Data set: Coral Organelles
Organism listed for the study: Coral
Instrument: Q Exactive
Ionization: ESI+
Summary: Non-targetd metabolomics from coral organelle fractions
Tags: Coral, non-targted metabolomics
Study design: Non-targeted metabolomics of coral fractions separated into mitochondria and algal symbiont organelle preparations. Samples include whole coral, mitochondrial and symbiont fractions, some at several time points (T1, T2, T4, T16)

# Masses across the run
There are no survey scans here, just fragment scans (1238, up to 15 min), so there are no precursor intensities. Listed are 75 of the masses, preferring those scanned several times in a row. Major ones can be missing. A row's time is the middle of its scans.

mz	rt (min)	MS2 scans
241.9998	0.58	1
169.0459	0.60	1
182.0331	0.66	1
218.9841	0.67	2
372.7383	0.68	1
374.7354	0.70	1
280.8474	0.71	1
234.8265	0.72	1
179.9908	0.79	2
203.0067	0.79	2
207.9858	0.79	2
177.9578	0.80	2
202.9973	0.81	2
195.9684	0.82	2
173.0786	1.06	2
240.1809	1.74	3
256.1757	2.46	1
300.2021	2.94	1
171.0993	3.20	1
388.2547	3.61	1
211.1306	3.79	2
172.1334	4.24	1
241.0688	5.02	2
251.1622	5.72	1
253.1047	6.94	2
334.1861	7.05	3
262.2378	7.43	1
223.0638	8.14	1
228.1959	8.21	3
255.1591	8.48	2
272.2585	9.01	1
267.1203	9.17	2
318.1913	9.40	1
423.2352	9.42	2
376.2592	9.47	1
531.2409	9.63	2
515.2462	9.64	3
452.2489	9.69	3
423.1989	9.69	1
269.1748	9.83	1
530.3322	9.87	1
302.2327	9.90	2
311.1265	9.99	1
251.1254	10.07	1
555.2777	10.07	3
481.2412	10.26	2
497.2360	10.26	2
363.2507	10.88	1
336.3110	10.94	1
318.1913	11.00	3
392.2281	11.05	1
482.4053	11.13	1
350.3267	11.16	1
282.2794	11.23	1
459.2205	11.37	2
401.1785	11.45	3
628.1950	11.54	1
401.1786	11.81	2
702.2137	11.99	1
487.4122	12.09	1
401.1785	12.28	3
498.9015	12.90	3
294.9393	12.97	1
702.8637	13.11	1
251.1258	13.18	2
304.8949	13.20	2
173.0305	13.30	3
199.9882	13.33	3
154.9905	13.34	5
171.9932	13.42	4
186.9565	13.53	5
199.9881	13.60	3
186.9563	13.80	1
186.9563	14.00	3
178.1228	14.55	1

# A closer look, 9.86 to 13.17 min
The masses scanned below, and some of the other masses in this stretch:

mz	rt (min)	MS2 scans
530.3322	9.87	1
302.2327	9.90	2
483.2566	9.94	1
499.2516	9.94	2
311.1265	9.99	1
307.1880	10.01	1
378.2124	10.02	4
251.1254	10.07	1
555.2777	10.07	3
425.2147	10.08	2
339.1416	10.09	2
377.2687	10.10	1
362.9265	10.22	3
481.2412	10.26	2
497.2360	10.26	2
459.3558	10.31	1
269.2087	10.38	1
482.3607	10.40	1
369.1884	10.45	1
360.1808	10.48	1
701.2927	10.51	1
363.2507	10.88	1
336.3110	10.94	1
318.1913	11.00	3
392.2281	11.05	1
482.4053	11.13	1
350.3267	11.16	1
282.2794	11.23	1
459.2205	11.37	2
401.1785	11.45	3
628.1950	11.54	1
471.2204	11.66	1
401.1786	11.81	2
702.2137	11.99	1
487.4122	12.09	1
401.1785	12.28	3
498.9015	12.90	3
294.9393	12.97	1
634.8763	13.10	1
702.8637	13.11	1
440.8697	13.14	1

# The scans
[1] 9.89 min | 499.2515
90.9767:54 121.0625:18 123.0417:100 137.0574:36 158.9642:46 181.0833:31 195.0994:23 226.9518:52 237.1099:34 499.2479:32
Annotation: Ion formula probably C23H40NaO10+.
Annotated peaks:
- m/z 121.0625 C6H10NaO+
- m/z 181.0833 C8H14NaO3+
- m/z 195.0994 C9H16NaO3+
- m/z 499.2479 precursor

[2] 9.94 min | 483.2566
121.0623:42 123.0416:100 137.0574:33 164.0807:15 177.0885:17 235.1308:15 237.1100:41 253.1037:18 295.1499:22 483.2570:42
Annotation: Formula candidates: C23H40NaO9+ 0.21.

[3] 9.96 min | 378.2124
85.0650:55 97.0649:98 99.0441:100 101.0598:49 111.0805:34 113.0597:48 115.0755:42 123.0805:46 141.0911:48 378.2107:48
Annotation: Ion formula C17H32NO8+; adduct and structure open.
Annotated peaks:
- m/z 85.0650 C5H9O+
- m/z 97.0649 C6H9O+
- m/z 99.0441 C5H7O2+
- m/z 101.0598 C5H9O2+
- m/z 111.0805 C7H11O+
- m/z 113.0597 C6H9O2+
- m/z 115.0755 C6H11O2+
- m/z 141.0911 C8H13O2+
- m/z 378.2107 precursor
Chance of each structure for C17H28O8 [M+NH4]+:
- C(OCC(COCC1CO1)(COCC1CO1)COCC1CO1)C1CO1 (0.10)
- other (0.90)

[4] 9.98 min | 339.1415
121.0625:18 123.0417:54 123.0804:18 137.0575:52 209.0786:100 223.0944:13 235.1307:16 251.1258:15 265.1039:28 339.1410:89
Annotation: Ion C15H24NaO7+, likely [M+Na]+ of C15H24O7; structure open.
Annotated peaks:
- m/z 121.0625 C6H10NaO+
- m/z 209.0786 C9H14NaO4+
- m/z 223.0944 C10H16NaO4+
- m/z 235.1307 C12H20NaO3+
- m/z 251.1258 C12H20NaO4+ (loss of C3H4O3)
- m/z 265.1039 C12H18NaO5+ (loss of C3H6O2)
- m/z 339.1410 precursor

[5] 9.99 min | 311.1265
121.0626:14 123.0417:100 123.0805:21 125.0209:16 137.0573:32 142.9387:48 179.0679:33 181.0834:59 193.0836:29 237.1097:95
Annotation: No confident match or formula.

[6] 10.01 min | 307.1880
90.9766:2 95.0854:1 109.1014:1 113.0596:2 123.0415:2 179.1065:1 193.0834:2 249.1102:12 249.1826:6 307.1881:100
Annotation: Ion C16H28NaO4+, likely [M+Na]+ of C16H28O4; structure open.
Annotated peaks:
- m/z 95.0854 C7H11+
- m/z 109.1014 C8H13+
- m/z 113.0596 C6H9O2+
- m/z 179.1065 C11H15O2+
- m/z 193.0834 C9H14NaO3+
- m/z 249.1102 C12H18NaO4+ (loss of C4H10)
- m/z 249.1826 C14H26NaO2+ (loss of C2H2O2)
- m/z 307.1881 precursor

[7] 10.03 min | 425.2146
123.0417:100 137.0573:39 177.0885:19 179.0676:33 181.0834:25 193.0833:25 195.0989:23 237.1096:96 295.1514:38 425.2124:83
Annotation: Ion C20H34NaO8+, likely [M+Na]+ of C20H34O8; structure open.
Annotated peaks:
- m/z 177.0885 C9H14NaO2+
- m/z 181.0834 C8H14NaO3+
- m/z 193.0833 C9H14NaO3+
- m/z 195.0989 C9H16NaO3+
- m/z 295.1514 C14H24NaO5+
- m/z 425.2124 precursor

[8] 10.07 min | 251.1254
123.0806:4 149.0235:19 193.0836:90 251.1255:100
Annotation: Ion C12H20NaO4+, likely [M+Na]+ of C12H20O4; structure open.
Annotated peaks:
- m/z 193.0836 C9H14NaO3+ (loss of C3H6O)
- m/z 251.1255 precursor

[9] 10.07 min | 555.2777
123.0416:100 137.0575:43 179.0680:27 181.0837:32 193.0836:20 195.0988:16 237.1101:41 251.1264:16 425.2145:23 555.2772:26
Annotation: Formula candidates: C26H44NaO11+ 0.38.

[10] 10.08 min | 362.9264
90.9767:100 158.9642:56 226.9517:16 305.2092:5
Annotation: Reads as salt cluster ion.

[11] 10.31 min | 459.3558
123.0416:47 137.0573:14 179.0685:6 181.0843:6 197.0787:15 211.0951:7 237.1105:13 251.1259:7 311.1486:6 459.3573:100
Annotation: Ion formula probably C26H48N2NaO3+. Another ion of the same compound would help confirm this.
Annotated peaks:
- m/z 181.0843 C8H14NaO3+
- m/z 459.3573 precursor

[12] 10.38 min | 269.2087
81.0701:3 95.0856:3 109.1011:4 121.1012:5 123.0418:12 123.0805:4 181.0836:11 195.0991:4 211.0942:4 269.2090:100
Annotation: No confident match or formula.

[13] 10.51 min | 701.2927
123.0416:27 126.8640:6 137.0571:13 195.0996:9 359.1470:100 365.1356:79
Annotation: Formula candidates: C38H44F3O9+ 0.66; C38H46NaO11+ 0.32. Top candidate: [M+H]+ of C38H43F3O9.

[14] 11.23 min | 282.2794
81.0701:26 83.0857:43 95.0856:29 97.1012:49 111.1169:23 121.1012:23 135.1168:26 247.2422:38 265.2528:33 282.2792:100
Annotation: A weak lead: FA 18:1 amide, C18H35NO, [M+H]+.
Annotated peaks:
- m/z 81.0701 C6H9+
- m/z 83.0857 C6H11+
- m/z 95.0856 C7H11+
- m/z 97.1012 C7H13+
- m/z 111.1169 C8H15+
- m/z 121.1012 C9H13+
- m/z 135.1168 C10H15+
- m/z 247.2422 C18H31+ (loss of H2O + NH3)
- m/z 265.2528 C18H33O+ (loss of NH3)
- m/z 282.2792 precursor

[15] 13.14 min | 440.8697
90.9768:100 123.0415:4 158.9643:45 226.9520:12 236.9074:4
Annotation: Reads as inorganic or metal-containing ion.

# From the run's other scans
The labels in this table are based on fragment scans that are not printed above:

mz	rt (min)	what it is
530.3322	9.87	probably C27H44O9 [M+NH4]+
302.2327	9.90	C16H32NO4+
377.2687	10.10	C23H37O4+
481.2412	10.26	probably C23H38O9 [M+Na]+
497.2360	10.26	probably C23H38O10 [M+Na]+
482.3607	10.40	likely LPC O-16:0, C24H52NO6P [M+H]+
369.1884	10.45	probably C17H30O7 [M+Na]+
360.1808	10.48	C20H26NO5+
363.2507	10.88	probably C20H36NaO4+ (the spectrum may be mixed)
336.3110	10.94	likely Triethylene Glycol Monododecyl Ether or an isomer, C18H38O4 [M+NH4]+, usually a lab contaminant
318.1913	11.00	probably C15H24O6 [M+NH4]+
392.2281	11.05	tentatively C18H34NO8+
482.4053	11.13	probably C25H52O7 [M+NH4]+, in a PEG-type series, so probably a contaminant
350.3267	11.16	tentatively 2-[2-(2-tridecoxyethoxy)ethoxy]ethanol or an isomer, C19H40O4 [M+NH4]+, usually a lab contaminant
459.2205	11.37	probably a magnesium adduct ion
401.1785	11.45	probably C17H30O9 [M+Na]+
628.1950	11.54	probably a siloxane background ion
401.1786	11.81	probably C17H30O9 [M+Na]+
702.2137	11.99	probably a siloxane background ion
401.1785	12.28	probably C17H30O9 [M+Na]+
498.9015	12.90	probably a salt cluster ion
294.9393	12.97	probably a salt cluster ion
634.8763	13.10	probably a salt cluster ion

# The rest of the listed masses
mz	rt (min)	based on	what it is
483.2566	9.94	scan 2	unlabelled
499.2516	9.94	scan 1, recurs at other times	tentatively C23H40NaO10+ (perhaps background, or a peak's tail)
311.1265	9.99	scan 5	unlabelled
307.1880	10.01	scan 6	probably C16H28O4 [M+Na]+
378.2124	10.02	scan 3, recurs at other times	C17H32NO8+ (perhaps background, or a peak's tail)
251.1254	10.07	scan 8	probably C12H20O4 [M+Na]+
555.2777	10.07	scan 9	unlabelled
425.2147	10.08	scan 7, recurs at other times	probably C20H34O8 [M+Na]+ (perhaps background, or a peak's tail)
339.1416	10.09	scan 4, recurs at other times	probably C15H24O7 [M+Na]+ (perhaps background, or a peak's tail)
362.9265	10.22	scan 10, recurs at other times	probably a salt cluster ion (perhaps background, or a peak's tail)
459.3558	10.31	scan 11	tentatively C26H48N2NaO3+
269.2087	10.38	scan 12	unlabelled
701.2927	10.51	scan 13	unlabelled
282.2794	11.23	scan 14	tentatively FA 18:1 amide, C18H35NO [M+H]+, usually a lab contaminant
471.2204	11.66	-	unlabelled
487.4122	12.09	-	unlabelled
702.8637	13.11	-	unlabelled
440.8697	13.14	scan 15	probably an inorganic or metal-containing ion